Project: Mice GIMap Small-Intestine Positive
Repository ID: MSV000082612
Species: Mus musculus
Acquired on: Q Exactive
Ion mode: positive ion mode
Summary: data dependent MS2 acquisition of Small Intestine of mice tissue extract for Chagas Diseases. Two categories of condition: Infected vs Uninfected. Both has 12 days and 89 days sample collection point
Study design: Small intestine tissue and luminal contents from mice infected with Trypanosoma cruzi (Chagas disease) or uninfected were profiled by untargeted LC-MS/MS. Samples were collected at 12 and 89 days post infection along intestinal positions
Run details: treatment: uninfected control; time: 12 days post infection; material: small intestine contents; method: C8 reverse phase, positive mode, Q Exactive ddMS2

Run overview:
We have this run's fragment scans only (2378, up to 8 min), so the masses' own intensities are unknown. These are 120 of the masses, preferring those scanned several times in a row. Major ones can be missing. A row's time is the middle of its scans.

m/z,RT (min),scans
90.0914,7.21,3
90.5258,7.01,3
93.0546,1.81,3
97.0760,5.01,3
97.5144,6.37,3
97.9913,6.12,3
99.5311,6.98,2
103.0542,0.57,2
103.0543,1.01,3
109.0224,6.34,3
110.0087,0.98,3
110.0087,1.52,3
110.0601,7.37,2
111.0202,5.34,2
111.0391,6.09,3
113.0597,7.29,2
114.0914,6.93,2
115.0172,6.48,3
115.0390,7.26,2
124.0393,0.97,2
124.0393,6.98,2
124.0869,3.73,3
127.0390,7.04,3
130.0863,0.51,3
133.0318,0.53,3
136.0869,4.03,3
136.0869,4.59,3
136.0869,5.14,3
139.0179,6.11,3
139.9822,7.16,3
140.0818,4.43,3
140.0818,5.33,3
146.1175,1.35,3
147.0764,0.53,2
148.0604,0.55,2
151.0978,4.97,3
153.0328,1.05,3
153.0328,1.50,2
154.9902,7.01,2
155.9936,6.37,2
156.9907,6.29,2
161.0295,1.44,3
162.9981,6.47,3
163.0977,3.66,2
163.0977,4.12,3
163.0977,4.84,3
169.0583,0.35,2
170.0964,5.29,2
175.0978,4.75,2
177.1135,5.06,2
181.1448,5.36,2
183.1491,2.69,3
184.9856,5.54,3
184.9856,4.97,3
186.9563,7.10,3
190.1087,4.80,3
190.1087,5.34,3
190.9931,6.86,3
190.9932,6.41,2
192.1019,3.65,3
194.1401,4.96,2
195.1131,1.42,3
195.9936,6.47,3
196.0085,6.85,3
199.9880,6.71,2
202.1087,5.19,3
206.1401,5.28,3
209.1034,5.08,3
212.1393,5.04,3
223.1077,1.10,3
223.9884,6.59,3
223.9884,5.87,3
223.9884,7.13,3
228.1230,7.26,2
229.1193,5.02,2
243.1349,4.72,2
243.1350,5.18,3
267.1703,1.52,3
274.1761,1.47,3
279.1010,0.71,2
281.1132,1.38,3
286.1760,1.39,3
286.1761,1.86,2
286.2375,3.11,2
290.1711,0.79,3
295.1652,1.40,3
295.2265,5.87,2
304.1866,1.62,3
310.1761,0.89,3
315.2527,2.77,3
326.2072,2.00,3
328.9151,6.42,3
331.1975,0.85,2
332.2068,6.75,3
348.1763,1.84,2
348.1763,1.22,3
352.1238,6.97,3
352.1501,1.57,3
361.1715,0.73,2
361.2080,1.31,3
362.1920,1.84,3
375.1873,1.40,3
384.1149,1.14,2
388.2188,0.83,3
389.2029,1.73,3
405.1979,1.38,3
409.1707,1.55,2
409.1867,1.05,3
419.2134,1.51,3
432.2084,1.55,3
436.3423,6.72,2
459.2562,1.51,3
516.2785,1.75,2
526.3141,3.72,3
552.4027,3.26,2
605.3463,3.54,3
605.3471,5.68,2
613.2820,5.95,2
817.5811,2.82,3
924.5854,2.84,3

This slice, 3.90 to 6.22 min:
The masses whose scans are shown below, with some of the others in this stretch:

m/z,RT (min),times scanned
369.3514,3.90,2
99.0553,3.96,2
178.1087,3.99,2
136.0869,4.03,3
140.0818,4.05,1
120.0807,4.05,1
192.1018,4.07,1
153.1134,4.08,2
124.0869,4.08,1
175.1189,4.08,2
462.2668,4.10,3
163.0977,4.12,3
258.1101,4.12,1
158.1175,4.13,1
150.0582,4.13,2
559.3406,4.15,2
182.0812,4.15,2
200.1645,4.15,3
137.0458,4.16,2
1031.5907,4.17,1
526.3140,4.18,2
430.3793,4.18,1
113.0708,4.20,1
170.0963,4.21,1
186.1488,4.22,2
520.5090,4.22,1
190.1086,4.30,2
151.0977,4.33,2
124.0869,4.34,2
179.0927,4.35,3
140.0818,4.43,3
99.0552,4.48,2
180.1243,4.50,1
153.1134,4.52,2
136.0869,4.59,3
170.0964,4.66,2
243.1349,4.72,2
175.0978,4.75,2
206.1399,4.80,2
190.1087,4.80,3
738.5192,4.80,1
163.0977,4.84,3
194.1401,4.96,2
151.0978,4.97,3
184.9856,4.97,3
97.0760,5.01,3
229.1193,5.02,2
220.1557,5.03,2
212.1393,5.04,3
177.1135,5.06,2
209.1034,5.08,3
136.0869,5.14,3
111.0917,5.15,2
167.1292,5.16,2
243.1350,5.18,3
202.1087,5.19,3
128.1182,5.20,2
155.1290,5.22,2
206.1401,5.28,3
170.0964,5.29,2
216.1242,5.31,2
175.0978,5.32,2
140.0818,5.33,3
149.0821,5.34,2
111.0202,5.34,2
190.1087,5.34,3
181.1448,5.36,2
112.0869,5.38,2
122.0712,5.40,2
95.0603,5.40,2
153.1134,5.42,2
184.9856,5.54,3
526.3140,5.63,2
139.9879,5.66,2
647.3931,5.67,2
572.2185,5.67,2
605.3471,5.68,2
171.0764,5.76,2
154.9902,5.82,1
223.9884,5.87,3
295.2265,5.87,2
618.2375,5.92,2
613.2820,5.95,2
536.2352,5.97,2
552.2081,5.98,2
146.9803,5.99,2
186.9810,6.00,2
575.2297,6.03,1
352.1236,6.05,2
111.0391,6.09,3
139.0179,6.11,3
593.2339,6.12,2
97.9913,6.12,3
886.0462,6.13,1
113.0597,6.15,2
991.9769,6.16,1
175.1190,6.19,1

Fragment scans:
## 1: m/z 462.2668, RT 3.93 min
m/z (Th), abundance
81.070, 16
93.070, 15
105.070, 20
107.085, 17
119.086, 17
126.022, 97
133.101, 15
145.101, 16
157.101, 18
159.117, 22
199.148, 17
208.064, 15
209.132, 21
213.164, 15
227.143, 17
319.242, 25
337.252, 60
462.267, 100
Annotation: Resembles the [M+H-2H2O]+ spectrum of Taurocholic acid (CC(CCC(=O)NCCS(=O)(=O)O)C1CCC2C3C(O)CC4CC(O)CCC4(C)C3CC(O)C12C, m/z 480.2778); the precursor differs by -H2O. That gives C26H40NO4S+.
Peaks: 81.070 C6H9+; 93.070 C7H9+; 105.070 C8H9+; 107.085 C8H11+; 119.086 C9H11+; 126.022 C2H8NO3S+; 133.101 C10H13+; 145.101 C11H13+; 157.101 C12H13+; 159.117 C12H15+; 199.148 C15H19+; 208.064 C7H14NO4S+; 209.132 C16H17+; 213.164 C16H21+; 319.242 C24H31+; 337.252 C24H33O+; 462.267 precursor

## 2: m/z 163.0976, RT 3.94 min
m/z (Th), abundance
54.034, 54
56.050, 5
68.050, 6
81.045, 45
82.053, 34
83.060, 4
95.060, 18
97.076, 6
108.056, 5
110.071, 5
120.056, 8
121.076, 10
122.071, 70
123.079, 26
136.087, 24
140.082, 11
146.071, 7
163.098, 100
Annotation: Composition C8H11N4+; not identified further.
Peaks: 54.034 C3H4N+; 56.050 C3H6N+; 68.050 C4H6N+ (C4H5N3 lost); 81.045 C4H5N2+ (C4H6N2 lost); 83.060 C4H7N2+ (C4H4N2 lost); 95.060 C5H7N2+ (C3H4N2 lost); 97.076 C5H9N2+ (C3H2N2 lost); 108.056 C5H6N3+ (C3H5N lost); 110.071 C5H8N3+ (C3H3N lost); 120.056 C6H6N3+ (C2H5N lost); 121.076 C7H9N2+ (CH2N2 lost); 122.071 C6H8N3+ (C2H3N lost); 123.079 C6H9N3+•; 136.087 C7H10N3+ (HCN lost); 146.071 C8H8N3+ (NH3 lost); 163.098 precursor

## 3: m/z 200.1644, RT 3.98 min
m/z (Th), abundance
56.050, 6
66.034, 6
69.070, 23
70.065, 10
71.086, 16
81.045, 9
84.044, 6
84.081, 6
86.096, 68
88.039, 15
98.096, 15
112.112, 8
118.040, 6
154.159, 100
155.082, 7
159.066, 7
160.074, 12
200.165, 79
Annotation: Composition C11H22NO2+; not identified further. Likely class: Carboxylic acids and derivatives.
Peaks: 56.050 C3H6N+; 66.034 C4H4N+; 69.070 C5H9+; 70.065 C4H8N+; 71.086 C5H11+; 84.044 C4H6NO+; 84.081 C5H10N+; 86.096 C5H12N+; 88.039 C3H6NO2+; 98.096 C6H12N+; 112.112 C7H14N+ (C4H8O2 lost); 154.159 C10H20N+ (CH2O2 lost); 200.165 precursor

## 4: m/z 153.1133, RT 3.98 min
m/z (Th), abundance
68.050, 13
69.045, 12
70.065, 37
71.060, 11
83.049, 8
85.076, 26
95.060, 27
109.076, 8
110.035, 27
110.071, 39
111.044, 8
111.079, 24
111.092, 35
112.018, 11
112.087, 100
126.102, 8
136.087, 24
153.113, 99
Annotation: Composition C7H13N4+; not identified further.
Peaks: 68.050 C4H6N+ (C3H7N3 lost); 69.045 C3H5N2+ (C4H8N2 lost); 70.065 C4H8N+ (C3H5N3 lost); 71.060 C3H7N2+ (C4H6N2 lost); 85.076 C4H9N2+ (C3H4N2 lost); 95.060 C5H7N2+ (C2H6N2 lost); 109.076 C6H9N2+ (CH4N2 lost); 110.071 C5H8N3+ (C2H5N lost); 111.092 C6H11N2+ (CH2N2 lost); 112.087 C5H10N3+ (C2H3N lost); 126.102 C6H12N3+ (HCN lost); 136.087 C7H10N3+ (NH3 lost); 153.113 precursor

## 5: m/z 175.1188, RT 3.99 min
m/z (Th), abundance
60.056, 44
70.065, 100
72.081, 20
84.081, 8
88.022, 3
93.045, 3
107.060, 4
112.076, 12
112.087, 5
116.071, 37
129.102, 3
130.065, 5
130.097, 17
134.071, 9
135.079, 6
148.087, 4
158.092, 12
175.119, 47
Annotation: C6H14N4O2, [M+H]+: Arginine or an isomer (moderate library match). N=C(N)NCCCC(N)C(=O)O. Compound class: Organic acids and derivatives > Carboxylic acids and derivatives.
Peaks: 70.065 C4H8N+; 72.081 C4H10N+; 112.087 C5H10N3+ (CH5NO2 lost); 116.071 C5H10NO2+ (CH5N3 lost); 130.097 C5H12N3O+ (CH3NO lost); 158.092 C6H12N3O2+ (NH3 lost); 175.119 precursor

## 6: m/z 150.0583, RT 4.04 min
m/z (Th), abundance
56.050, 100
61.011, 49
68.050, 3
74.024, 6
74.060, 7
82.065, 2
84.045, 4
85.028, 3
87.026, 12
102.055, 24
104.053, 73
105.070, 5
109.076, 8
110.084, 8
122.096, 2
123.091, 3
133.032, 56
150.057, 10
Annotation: Methionine, C5H11NO2S, [M+H]+, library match (level 2). SMILES CSCCC(N)C(=O)O Stereochemistry is not determined. Belongs to Organic acids and derivatives / Carboxylic acids and derivatives.
Peaks: 56.050 C3H6N+ (C2H6O2S lost); 61.011 C2H5S+ (C3H7NO2 lost); 74.024 C2H4NO2+ (C3H8S lost); 74.060 C3H8NO+ (C2H4OS lost); 84.045 C4H6NO+; 85.028 C4H5O2+; 87.026 C4H7S+ (CH5NO2 lost); 102.055 C4H8NO2+ (CH4S lost); 104.053 C4H10NS+ (CH2O2 lost); 133.032 C5H9O2S+ (NH3 lost); 150.057 precursor

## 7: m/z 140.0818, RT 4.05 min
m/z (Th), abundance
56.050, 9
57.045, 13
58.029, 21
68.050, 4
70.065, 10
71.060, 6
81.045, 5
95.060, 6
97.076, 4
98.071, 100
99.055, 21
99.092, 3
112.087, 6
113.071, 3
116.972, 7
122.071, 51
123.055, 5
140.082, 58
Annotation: Likely formula C6H9N3O ([M+H]+, ion C6H10N3O+).
Peaks: 56.050 C3H6N+ (C3H4N2O lost); 57.045 C2H5N2+ (C4H5NO lost); 58.029 C2H4NO+ (C4H6N2 lost); 70.065 C4H8N+ (C2H2N2O lost); 71.060 C3H7N2+ (C3H3NO lost); 81.045 C4H5N2+ (C2H5NO lost); 95.060 C5H7N2+ (CH3NO lost); 97.076 C5H9N2+ (HNCO lost); 98.071 C4H8N3+ (C2H2O lost); 99.055 C4H7N2O+ (C2H3N lost); 112.087 C5H10N3+ (CO lost); 122.071 C6H8N3+ (H2O lost); 123.055 C6H7N2O+ (NH3 lost); 140.082 precursor

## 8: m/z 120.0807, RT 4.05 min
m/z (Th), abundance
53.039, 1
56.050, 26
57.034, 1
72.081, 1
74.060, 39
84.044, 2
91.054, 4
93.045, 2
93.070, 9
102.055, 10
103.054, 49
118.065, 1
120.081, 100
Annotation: Composition C8H10N+; not identified further.
Peaks: 56.050 C3H6N+ (C5H4 lost); 91.054 C7H7+ (CH3N lost); 93.070 C7H9+ (HCN lost); 103.054 C8H7+ (NH3 lost); 120.081 precursor

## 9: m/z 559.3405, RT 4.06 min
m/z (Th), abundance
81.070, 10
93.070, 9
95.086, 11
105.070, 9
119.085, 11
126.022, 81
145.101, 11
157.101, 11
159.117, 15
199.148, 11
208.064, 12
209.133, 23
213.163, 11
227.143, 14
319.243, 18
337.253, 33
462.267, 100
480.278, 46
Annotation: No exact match. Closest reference: Taurocholic acid, CC(CCC(=O)NCCS(=O)(=O)O)C1CCC2C3C(O)CC4CC(O)CCC4(C)C3CC(O)C12C ([M+NH4]+ 533.3255), shifted by +26.0157 (+C2H2). Ion C28H51N2O7S+, neutral C28H47NO7S. Most simply C2H2 more (two carbons and a double bond), position undetermined. The link is tentative.
Peaks: 81.070 C6H9+; 93.070 C7H9+; 95.086 C7H11+; 105.070 C8H9+; 119.085 C9H11+; 126.022 C2H8NO3S+; 145.101 C11H13+; 157.101 C12H13+; 159.117 C12H15+; 199.148 C15H19+; 208.064 C7H14NO4S+; 213.163 C16H21+; 227.143 C16H19O+; 337.253 C16H37N2O3S+; 462.267 C26H40NO4S+; 480.278 C26H42NO5S+

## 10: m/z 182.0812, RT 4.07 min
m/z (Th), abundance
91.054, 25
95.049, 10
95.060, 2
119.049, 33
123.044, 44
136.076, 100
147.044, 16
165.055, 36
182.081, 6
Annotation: Tyrosine, C9H11NO3, [M+H]+, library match (level 2). SMILES NC(Cc1ccc(O)cc1)C(=O)O. Belongs to Organic acids and derivatives > Carboxylic acids and derivatives.
Peaks: 91.054 C7H7+ (C2H5NO3 lost); 95.049 C6H7O+ (C3H5NO2 lost); 119.049 C8H7O+ (CH5NO2 lost); 123.044 C7H7O2+ (C2H5NO lost); 136.076 C8H10NO+ (CH2O2 lost); 147.044 C9H7O2+ (H2O + NH3 lost); 165.055 C9H9O3+ (NH3 lost); 182.081 precursor

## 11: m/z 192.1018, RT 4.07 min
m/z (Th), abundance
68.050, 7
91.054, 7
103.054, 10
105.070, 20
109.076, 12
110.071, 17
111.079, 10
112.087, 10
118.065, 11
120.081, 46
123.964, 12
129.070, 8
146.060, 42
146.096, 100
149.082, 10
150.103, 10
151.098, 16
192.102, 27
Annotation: Composition C11H14NO2+; not identified further.
Peaks: 68.050 C4H6N+; 91.054 C7H7+; 103.054 C8H7+ (C3H7NO2 lost); 105.070 C8H9+ (C3H5NO2 lost); 118.065 C8H8N+ (C3H6O2 lost); 120.081 C8H10N+ (C3H4O2 lost); 129.070 C10H9+ (CH5NO2 lost); 146.060 C9H8NO+ (C2H6O lost); 146.096 C10H12N+ (CH2O2 lost); 192.102 precursor

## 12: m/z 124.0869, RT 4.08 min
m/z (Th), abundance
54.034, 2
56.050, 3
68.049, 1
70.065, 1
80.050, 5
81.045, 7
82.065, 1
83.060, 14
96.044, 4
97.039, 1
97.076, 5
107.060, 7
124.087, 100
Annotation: Composition C6H10N3+; not identified further.
Peaks: 54.034 C3H4N+ (C3H6N2 lost); 56.050 C3H6N+ (C3H4N2 lost); 68.049 C4H6N+ (C2H4N2 lost); 80.050 C5H6N+ (CH4N2 lost); 81.045 C4H5N2+ (C2H5N lost); 82.065 C5H8N+ (CH2N2 lost); 83.060 C4H7N2+ (C2H3N lost); 97.076 C5H9N2+ (HCN lost); 107.060 C6H7N2+ (NH3 lost); 124.087 precursor

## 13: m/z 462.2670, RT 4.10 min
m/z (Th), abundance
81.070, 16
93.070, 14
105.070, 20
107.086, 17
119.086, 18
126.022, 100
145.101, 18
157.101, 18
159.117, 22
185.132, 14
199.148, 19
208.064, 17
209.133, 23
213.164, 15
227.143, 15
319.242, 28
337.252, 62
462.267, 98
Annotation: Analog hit: Taurocholic acid | CC(CCC(=O)NCCS(=O)(=O)O)C1CCC2C3C(O)CC4CC(O)CCC4(C)C3CC(O)C12C | [M+H-2H2O]+ | delta -18.0106 | -H2O. Ion formula C26H40NO4S+.
Peaks: 81.070 C6H9+; 93.070 C7H9+; 105.070 C8H9+; 107.086 C8H11+; 119.086 C9H11+; 126.022 C2H8NO3S+; 145.101 C11H13+; 157.101 C12H13+; 159.117 C12H15+; 185.132 C14H17+; 199.148 C15H19+; 208.064 C7H14NO4S+; 209.133 C16H17+; 213.164 C16H21+; 319.242 C24H31+; 337.252 C24H33O+; 462.267 precursor

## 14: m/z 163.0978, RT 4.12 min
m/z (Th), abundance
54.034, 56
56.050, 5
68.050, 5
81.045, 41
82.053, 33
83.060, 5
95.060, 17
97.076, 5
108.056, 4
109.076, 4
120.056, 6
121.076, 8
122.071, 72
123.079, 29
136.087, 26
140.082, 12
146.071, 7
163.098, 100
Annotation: Composition C8H11N4+; not identified further.
Peaks: 54.034 C3H4N+; 56.050 C3H6N+; 68.050 C4H6N+ (C4H5N3 lost); 81.045 C4H5N2+ (C4H6N2 lost); 83.060 C4H7N2+ (C4H4N2 lost); 95.060 C5H7N2+ (C3H4N2 lost); 97.076 C5H9N2+ (C3H2N2 lost); 108.056 C5H6N3+ (C3H5N lost); 109.076 C6H9N2+ (C2H2N2 lost); 120.056 C6H6N3+ (C2H5N lost); 121.076 C7H9N2+ (CH2N2 lost); 122.071 C6H8N3+ (C2H3N lost); 123.079 C6H9N3+•; 136.087 C7H10N3+ (HCN lost); 146.071 C8H8N3+ (NH3 lost); 163.098 precursor

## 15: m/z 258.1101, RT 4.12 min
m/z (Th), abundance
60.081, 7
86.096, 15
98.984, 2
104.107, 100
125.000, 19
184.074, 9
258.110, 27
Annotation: Composition C8H21NO6P+; not identified further. Likely class: Glycerophospholipids.
Peaks: 60.081 C3H10N+; 86.096 C5H12N+; 104.107 C5H14NO+; 125.000 C2H6O4P+; 184.074 C5H15NO4P+ (C3H6O2 lost); 258.110 precursor

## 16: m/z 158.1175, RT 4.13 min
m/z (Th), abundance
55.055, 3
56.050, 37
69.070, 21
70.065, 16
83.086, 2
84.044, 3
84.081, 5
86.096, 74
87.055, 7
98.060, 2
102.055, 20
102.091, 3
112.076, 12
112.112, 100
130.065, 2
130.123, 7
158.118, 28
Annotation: Likely formula C8H15NO2 ([M+H]+, ion C8H16NO2+). Likely class: Carboxylic acids and derivatives.
Chance of each structure for C8H15NO2 [M+H]+: 2-(ethenylamino)-4-methylpentanoic acid, C=CNC(CC(C)C)C(=O)O, p=0.13; 2-methyl-4-(2-methylpropyl)-1,3-oxazolidin-5-one, CC(C)CC1NC(C)OC1=O, p=0.04; other, p=0.83
Peaks: 56.050 C3H6N+; 69.070 C5H9+ (C3H7NO2 lost); 70.065 C4H8N+ (C4H8O2 lost); 84.081 C5H10N+ (C3H6O2 lost); 86.096 C5H12N+ (C3H4O2 lost); 102.055 C4H8NO2+ (C4H8 lost); 112.076 C6H10NO+ (C2H6O lost); 112.112 C7H14N+ (CH2O2 lost); 130.123 C7H16NO+ (CO lost); 158.118 precursor

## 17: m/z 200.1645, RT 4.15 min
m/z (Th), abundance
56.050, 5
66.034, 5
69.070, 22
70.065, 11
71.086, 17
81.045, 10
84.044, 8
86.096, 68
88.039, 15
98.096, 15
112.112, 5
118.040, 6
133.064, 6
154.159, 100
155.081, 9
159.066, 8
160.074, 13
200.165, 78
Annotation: Composition C11H22NO2+; not identified further. Likely class: Carboxylic acids and derivatives.
Peaks: 56.050 C3H6N+; 66.034 C4H4N+; 69.070 C5H9+; 70.065 C4H8N+; 71.086 C5H11+; 84.044 C4H6NO+; 86.096 C5H12N+; 88.039 C3H6NO2+; 98.096 C6H12N+; 112.112 C7H14N+ (C4H8O2 lost); 154.159 C10H20N+ (CH2O2 lost); 200.165 precursor

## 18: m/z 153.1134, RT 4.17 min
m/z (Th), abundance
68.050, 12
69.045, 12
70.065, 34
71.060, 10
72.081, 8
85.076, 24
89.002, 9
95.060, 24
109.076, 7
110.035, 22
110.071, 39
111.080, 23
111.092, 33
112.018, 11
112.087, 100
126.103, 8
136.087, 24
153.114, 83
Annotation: Composition C7H13N4+; not identified further.
Peaks: 68.050 C4H6N+ (C3H7N3 lost); 69.045 C3H5N2+ (C4H8N2 lost); 70.065 C4H8N+ (C3H5N3 lost); 71.060 C3H7N2+ (C4H6N2 lost); 72.081 C4H10N+ (C3H3N3 lost); 85.076 C4H9N2+ (C3H4N2 lost); 95.060 C5H7N2+ (C2H6N2 lost); 109.076 C6H9N2+ (CH4N2 lost); 110.071 C5H8N3+ (C2H5N lost); 111.092 C6H11N2+ (CH2N2 lost); 112.087 C5H10N3+ (C2H3N lost); 126.103 C6H12N3+ (HCN lost); 136.087 C7H10N3+ (NH3 lost); 153.114 precursor

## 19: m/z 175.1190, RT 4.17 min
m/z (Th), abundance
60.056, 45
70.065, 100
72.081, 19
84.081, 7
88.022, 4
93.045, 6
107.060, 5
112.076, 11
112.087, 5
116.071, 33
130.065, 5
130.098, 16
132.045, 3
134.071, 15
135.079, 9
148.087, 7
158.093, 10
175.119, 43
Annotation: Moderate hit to Arginine, N=C(N)NCCCC(N)C(=O)O; C6H14N4O2 as [M+H]+. The formula is firmer than the structure. Belongs to Organic acids and derivatives > Carboxylic acids and derivatives.
Peaks: 70.065 C4H8N+; 72.081 C4H10N+; 112.087 C5H10N3+ (CH5NO2 lost); 116.071 C5H10NO2+ (CH5N3 lost); 130.098 C5H12N3O+ (CH3NO lost); 158.093 C6H12N3O2+ (NH3 lost); 175.119 precursor

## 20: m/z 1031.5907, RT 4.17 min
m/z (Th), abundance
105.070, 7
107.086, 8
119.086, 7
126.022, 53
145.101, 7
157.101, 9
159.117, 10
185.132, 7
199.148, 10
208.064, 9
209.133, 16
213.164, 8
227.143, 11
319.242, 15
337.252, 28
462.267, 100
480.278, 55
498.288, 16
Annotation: Composition C52H91N2O14S2+; not identified further. Likely class: Steroids and steroid derivatives.
Peaks: 105.070 C8H9+; 107.086 C8H11+; 119.086 C9H11+; 126.022 C2H8NO3S+; 145.101 C11H13+; 157.101 C12H13+; 159.117 C12H15+; 185.132 C14H17+; 199.148 C15H19+; 208.064 C7H14NO4S+; 213.164 C16H21+; 227.143 C16H19O+; 462.267 C26H40NO4S+; 480.278 C26H42NO5S+; 498.288 C26H44NO6S+

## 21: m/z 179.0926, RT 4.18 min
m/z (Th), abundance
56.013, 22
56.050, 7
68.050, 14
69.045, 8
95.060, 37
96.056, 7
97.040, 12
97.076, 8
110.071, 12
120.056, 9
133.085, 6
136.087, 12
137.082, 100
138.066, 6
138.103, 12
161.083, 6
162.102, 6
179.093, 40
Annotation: Composition C8H11N4O+; not identified further.
Peaks: 56.013 C2H2NO+; 56.050 C3H6N+; 68.050 C4H6N+; 69.045 C3H5N2+; 95.060 C5H7N2+ (C3H4N2O lost); 96.056 C4H6N3+ (C4H5NO lost); 97.040 C4H5N2O+ (C4H6N2 lost); 97.076 C5H9N2+ (C3H2N2O lost); 110.071 C5H8N3+ (C3H3NO lost); 120.056 C6H6N3+ (C2H5NO lost); 136.087 C7H10N3+ (HNCO lost); 137.082 C6H9N4+ (C2H2O lost); 138.066 C6H8N3O+ (C2H3N lost); 161.083 C8H9N4+ (H2O lost); 179.093 precursor

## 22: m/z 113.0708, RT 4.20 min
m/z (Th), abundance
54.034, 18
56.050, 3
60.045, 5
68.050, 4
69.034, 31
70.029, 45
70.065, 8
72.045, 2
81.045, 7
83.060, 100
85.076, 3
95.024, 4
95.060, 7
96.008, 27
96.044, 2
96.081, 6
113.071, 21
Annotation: Composition C5H9N2O+; not identified further.
Peaks: 54.034 C3H4N+ (C2H5NO lost); 60.045 C2H6NO+ (C3H3N lost); 68.050 C4H6N+ (CH3NO lost); 69.034 C4H5O+ (CH4N2 lost); 70.029 C3H4NO+ (C2H5N lost); 70.065 C4H8N+ (HNCO lost); 81.045 C4H5N2+ (CH4O lost); 83.060 C4H7N2+ (CH2O lost); 95.060 C5H7N2+ (H2O lost); 113.071 precursor

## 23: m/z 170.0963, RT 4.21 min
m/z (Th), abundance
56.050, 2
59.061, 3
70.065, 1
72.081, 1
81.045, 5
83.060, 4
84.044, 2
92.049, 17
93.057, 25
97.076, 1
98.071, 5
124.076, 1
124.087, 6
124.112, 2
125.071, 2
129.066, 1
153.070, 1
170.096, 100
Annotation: Composition C12H12N+; not identified further. Likely class: Benzene and substituted derivatives.
Peaks: 56.050 C3H6N+; 70.065 C4H8N+; 92.049 C6H6N+ (C6H6 lost); 93.057 C6H7N+•; 153.070 C12H9+ (NH3 lost); 170.096 precursor

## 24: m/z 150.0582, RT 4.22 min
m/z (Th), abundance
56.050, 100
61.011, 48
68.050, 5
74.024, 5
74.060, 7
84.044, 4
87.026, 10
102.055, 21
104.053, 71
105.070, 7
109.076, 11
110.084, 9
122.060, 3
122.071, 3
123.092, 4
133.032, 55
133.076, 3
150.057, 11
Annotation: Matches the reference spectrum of Methionine. Formula C5H11NO2S, ion [M+H]+, structure CSCCC(N)C(=O)O. Class: Carboxylic acids and derivatives.
Peaks: 56.050 C3H6N+ (C2H6O2S lost); 61.011 C2H5S+ (C3H7NO2 lost); 74.024 C2H4NO2+ (C3H8S lost); 74.060 C3H8NO+ (C2H4OS lost); 84.044 C4H6NO+; 87.026 C4H7S+ (CH5NO2 lost); 102.055 C4H8NO2+ (CH4S lost); 104.053 C4H10NS+ (CH2O2 lost); 133.032 C5H9O2S+ (NH3 lost); 150.057 precursor

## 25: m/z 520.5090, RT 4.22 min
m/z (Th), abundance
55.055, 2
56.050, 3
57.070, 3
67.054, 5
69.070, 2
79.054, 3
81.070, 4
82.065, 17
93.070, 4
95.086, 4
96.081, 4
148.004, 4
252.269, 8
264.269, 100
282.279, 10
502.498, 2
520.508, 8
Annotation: Cer 18:1;O2/16:0, C34H67NO3, [M+H-H2O]+; ceramide by its class-specific fragments.
Peaks: 67.054 C5H7+; 81.070 C6H9+; 82.065 C5H8N+; 252.269 C17H34N+; 264.269 C18H34N+; 282.279 C18H36NO+; 520.508 precursor

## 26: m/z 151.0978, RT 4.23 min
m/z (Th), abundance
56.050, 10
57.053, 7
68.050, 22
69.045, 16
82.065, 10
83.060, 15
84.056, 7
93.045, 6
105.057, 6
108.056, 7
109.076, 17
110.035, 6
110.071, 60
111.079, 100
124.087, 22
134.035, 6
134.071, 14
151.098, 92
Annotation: Composition C7H11N4+; not identified further.
Peaks: 56.050 C3H6N+ (C4H5N3 lost); 68.050 C4H6N+ (C3H5N3 lost); 69.045 C3H5N2+ (C4H6N2 lost); 82.065 C5H8N+ (C2H3N3 lost); 83.060 C4H7N2+ (C3H4N2 lost); 84.056 C3H6N3+ (C4H5N lost); 93.045 C5H5N2+ (C2H6N2 lost); 108.056 C5H6N3+ (C2H5N lost); 109.076 C6H9N2+ (CH2N2 lost); 110.071 C5H8N3+ (C2H3N lost); 124.087 C6H10N3+ (HCN lost); 134.071 C7H8N3+ (NH3 lost); 151.098 precursor

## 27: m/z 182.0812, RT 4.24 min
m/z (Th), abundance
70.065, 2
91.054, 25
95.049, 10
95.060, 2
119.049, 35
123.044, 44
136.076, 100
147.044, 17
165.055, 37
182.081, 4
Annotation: Composition C9H12NO3+; not identified further. Likely class: Carboxylic acids and derivatives.
Peaks: 91.054 C7H7+ (C2H5NO3 lost); 95.049 C6H7O+ (C3H5NO2 lost); 119.049 C8H7O+ (CH5NO2 lost); 123.044 C7H7O2+ (C2H5NO lost); 136.076 C8H10NO+ (CH2O2 lost); 147.044 C9H7O2+ (H2O + NH3 lost); 165.055 C9H9O3+ (NH3 lost); 182.081 precursor

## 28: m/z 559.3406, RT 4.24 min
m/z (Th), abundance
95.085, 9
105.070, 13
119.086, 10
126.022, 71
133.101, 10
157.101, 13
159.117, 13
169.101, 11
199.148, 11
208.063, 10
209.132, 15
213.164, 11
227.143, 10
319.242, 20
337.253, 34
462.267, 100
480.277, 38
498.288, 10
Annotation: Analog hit: Taurocholic acid | CC(CCC(=O)NCCS(=O)(=O)O)C1CCC2C3C(O)CC4CC(O)CCC4(C)C3CC(O)C12C | [M+NH4]+ | delta +26.0157 | +C2H2. Likely C28H47NO7S, observed as [M+NH4]+. Probably C2H2 more (two carbons and a double bond); the site is not known. The formula is firmer than the structure.
Peaks: 95.085 C7H11+; 105.070 C8H9+; 119.086 C9H11+; 126.022 C2H8NO3S+; 133.101 C10H13+; 157.101 C12H13+; 159.117 C12H15+; 169.101 C13H13+; 199.148 C15H19+; 208.063 C7H14NO4S+; 213.164 C16H21+; 227.143 C16H19O+; 319.242 C16H35N2O2S+; 337.253 C16H37N2O3S+; 462.267 C26H40NO4S+; 480.277 C26H42NO5S+; 498.288 C26H44NO6S+ (C2H7NO lost)

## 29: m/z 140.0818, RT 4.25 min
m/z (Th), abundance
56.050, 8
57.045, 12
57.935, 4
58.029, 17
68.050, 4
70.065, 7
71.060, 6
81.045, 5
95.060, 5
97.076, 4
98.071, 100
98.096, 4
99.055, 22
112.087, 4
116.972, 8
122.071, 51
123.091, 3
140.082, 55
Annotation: Composition C6H10N3O+; not identified further.
Peaks: 56.050 C3H6N+ (C3H4N2O lost); 57.045 C2H5N2+ (C4H5NO lost); 58.029 C2H4NO+ (C4H6N2 lost); 70.065 C4H8N+ (C2H2N2O lost); 71.060 C3H7N2+ (C3H3NO lost); 81.045 C4H5N2+ (C2H5NO lost); 95.060 C5H7N2+ (CH3NO lost); 97.076 C5H9N2+ (HNCO lost); 98.071 C4H8N3+ (C2H2O lost); 99.055 C4H7N2O+ (C2H3N lost); 112.087 C5H10N3+ (CO lost); 122.071 C6H8N3+ (H2O lost); 140.082 precursor

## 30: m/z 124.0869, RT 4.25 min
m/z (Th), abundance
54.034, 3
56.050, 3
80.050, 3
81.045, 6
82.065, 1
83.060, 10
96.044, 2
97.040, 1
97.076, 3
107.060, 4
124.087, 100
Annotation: Composition C6H10N3+; not identified further.
Peaks: 54.034 C3H4N+ (C3H6N2 lost); 56.050 C3H6N+ (C3H4N2 lost); 80.050 C5H6N+ (CH4N2 lost); 81.045 C4H5N2+ (C2H5N lost); 82.065 C5H8N+ (CH2N2 lost); 83.060 C4H7N2+ (C2H3N lost); 97.076 C5H9N2+ (HCN lost); 107.060 C6H7N2+ (NH3 lost); 124.087 precursor

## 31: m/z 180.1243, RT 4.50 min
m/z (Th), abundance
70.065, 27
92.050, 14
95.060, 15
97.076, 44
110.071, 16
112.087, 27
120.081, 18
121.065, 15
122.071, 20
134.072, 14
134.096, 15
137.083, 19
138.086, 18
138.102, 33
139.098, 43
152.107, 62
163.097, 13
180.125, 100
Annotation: Composition C8H14N5+; not identified further.
Chance of each structure for C8H13N5 [M+H]+: Cc1nc(N)nc(NC2(C)CC2)n1, p=0.16; other, p=0.84
Peaks: 70.065 C4H8N+; 92.050 C6H6N+ (C2H8N4 lost); 95.060 C5H7N2+ (C3H7N3 lost); 97.076 C5H9N2+ (C3H5N3 lost); 110.071 C5H8N3+ (C3H6N2 lost); 112.087 C5H10N3+ (C3H4N2 lost); 122.071 C6H8N3+ (C2H6N2 lost); 134.072 C7H8N3+ (CH6N2 lost); 137.083 C6H9N4+ (C2H5N lost); 138.102 C7H12N3+ (CH2N2 lost); 139.098 C6H11N4+ (C2H3N lost); 163.097 C8H11N4+ (NH3 lost); 180.125 precursor

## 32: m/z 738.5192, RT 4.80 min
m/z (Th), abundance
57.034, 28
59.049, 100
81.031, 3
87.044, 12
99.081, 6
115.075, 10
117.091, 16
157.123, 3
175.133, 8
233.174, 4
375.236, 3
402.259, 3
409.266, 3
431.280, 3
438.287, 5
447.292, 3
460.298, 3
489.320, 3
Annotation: Fragments with one fitting formula: 117.091 C6H13O2+, 115.075 C6H11O2+, 99.081 C6H11O+, 87.044 C4H7O2+, 59.049 C3H7O+, 57.034 C3H5O+.

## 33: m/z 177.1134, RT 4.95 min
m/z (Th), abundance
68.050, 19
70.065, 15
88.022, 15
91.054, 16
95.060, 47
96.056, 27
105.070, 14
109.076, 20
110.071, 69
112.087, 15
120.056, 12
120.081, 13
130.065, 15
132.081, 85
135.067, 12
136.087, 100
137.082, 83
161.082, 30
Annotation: Tentative composition C9H13N4+.
Peaks: 68.050 C4H6N+; 70.065 C4H8N+; 91.054 C7H7+ (C2H6N4 lost); 95.060 C5H7N2+ (C4H6N2 lost); 96.056 C4H6N3+ (C5H7N lost); 109.076 C6H9N2+ (C3H4N2 lost); 110.071 C5H8N3+ (C4H5N lost); 112.087 C5H10N3+ (C4H3N lost); 120.056 C6H6N3+ (C3H7N lost); 120.081 C8H10N+ (CH3N3 lost); 135.067 C6H7N4+ (C3H6 lost); 136.087 C7H10N3+ (C2H3N lost); 137.082 C6H9N4+ (C3H4 lost); 161.082 C8H9N4+ (CH4 lost)

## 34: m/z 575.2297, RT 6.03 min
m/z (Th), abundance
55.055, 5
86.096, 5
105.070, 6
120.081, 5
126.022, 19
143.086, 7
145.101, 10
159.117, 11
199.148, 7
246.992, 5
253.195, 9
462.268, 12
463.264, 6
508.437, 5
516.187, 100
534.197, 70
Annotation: Fragments with one fitting formula: 159.117 C12H15+, 145.101 C11H13+, 143.086 C11H11+, 120.081 C8H10N+, 105.070 C8H9+.

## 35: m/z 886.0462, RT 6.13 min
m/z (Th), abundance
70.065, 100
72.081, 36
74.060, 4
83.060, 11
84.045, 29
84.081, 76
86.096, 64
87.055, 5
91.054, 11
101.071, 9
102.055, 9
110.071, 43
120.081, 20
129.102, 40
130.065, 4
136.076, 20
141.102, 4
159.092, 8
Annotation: Fragments with one fitting formula: 159.092 C10H11N2+, 136.076 C8H10NO+, 129.102 C6H13N2O+, 120.081 C8H10N+, 110.071 C5H8N3+, 102.055 C4H8NO2+, 101.071 C4H9N2O+, 91.054 C7H7+, 86.096 C5H12N+, 84.081 C5H10N+, 84.045 C4H6NO+, 83.060 C4H7N2+, 72.081 C4H10N+, 70.065 C4H8N+.

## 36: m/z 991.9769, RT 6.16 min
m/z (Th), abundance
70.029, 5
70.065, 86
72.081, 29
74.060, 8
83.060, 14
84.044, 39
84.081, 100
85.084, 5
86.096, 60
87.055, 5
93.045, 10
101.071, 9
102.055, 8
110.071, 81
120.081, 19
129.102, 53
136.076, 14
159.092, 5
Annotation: Fragments with one fitting formula: 159.092 C10H11N2+, 136.076 C8H10NO+, 129.102 C6H13N2O+, 120.081 C8H10N+, 110.071 C5H8N3+, 102.055 C4H8NO2+, 101.071 C4H9N2O+, 93.045 C5H5N2+, 87.055 C3H7N2O+, 86.096 C5H12N+, 84.081 C5H10N+, 84.044 C4H6NO+, 83.060 C4H7N2+, 74.060 C3H8NO+, 72.081 C4H10N+, 70.065 C4H8N+, 70.029 C3H4NO+.

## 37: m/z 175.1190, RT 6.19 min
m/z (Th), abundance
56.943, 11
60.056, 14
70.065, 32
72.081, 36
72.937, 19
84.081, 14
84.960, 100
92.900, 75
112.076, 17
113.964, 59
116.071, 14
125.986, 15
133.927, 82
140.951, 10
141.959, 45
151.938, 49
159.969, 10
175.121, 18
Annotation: Tentative composition C6H15N4O2+. This spectrum alone may not be enough to confirm it. Much of the strong signal is not assigned to this ion.

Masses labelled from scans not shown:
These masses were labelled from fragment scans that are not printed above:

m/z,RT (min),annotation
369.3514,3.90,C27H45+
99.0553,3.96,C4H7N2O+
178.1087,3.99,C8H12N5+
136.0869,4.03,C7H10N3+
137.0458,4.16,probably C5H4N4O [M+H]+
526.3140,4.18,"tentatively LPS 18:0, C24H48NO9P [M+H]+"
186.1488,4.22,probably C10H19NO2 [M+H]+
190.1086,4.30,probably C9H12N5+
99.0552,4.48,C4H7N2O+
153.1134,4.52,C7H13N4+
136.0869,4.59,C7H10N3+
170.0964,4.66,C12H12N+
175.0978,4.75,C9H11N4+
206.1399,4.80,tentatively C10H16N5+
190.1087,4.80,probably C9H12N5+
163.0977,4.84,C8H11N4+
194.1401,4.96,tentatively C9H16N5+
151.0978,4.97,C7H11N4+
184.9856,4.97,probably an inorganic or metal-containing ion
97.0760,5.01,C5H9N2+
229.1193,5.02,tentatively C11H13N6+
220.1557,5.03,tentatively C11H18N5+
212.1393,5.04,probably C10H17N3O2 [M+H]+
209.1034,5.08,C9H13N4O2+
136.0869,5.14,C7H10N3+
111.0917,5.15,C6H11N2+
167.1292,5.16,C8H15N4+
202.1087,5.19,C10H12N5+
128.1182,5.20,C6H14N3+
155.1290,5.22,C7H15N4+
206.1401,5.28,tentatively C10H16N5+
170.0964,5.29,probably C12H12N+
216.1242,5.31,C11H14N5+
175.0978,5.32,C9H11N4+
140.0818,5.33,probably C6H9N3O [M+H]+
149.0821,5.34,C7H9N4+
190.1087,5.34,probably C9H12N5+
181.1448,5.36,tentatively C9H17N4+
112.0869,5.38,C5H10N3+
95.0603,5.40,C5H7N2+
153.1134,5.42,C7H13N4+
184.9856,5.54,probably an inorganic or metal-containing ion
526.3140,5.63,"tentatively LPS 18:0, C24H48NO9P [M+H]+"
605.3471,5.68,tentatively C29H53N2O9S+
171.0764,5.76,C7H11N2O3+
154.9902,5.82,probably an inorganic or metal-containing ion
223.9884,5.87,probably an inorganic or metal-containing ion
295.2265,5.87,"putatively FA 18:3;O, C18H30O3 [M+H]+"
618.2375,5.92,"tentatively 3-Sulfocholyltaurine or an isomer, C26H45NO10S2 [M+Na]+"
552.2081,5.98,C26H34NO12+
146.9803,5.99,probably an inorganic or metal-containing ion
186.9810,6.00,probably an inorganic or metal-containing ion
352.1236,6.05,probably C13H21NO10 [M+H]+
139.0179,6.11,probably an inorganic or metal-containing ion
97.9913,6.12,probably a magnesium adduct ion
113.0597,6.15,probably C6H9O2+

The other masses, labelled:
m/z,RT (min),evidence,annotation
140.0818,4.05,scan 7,probably C6H9N3O [M+H]+
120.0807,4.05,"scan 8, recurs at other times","C8H10N+ (perhaps background, or a peak's tail)"
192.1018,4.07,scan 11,C11H14NO2+
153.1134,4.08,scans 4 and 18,C7H13N4+
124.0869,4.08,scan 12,C6H10N3+
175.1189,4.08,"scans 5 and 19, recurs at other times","tentatively Arginine or an isomer, C6H14N4O2 [M+H]+ (perhaps background, or a peak's tail)"
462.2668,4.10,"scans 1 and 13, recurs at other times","C26H40NO4S+ (perhaps background, or a peak's tail)"
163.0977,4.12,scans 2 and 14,C8H11N4+
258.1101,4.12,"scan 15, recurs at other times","C8H21NO6P+ (perhaps background, or a peak's tail)"
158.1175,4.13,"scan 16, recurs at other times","probably C8H15NO2 [M+H]+ (perhaps background, or a peak's tail)"
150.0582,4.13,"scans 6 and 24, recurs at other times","putatively Methionine, C5H11NO2S [M+H]+ (perhaps background, or a peak's tail)"
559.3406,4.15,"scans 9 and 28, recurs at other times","probably C28H47NO7S [M+NH4]+ (perhaps background, or a peak's tail)"
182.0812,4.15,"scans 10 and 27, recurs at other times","putatively Tyrosine, C9H11NO3 [M+H]+ (perhaps background, or a peak's tail)"
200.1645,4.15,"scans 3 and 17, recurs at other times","C11H22NO2+ (perhaps background, or a peak's tail)"
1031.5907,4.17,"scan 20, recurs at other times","C52H91N2O14S2+ (perhaps background, or a peak's tail)"
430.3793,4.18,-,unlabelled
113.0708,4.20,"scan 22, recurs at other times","C5H9N2O+ (perhaps background, or a peak's tail)"
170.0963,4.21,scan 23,C12H12N+
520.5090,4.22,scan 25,"Cer 18:1;O2/16:0, C34H67NO3 [M+H-H2O]+"
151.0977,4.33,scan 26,C7H11N4+
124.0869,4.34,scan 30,C6H10N3+
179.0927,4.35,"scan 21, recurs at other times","C8H11N4O+ (perhaps background, or a peak's tail)"
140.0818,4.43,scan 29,C6H10N3O+
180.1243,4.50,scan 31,C8H14N5+
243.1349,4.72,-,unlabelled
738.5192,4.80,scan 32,unlabelled
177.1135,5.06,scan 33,tentatively C9H13N4+
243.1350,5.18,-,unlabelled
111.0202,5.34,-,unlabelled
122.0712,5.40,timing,probably [M+H-H2O]+ of the molecule that gives 140.0818 (C6H9N3O)
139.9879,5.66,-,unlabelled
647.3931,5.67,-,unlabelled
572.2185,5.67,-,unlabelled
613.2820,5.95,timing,probably [M+NH4]+ of the molecule that gives 618.2375 (tentatively 3-Sulfocholyltaurine or an isomer)
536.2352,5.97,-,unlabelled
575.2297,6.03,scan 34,unlabelled
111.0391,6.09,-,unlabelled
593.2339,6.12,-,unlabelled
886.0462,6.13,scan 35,unlabelled
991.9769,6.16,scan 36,unlabelled
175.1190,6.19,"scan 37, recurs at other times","tentatively C6H15N4O2+ (the spectrum may be mixed) (perhaps background, or a peak's tail)"

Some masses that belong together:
- At 5.33 min, 2 masses probably come from one molecule, C6H9N3O: 140.0818 [M+H]+ and 122.0712 [M+H-H2O]+.
- At 5.92 min, 2 masses probably come from one molecule, tentatively 3-Sulfocholyltaurine or an isomer (C26H45NO10S2): 618.2375 [M+Na]+ and 613.2820 [M+NH4]+.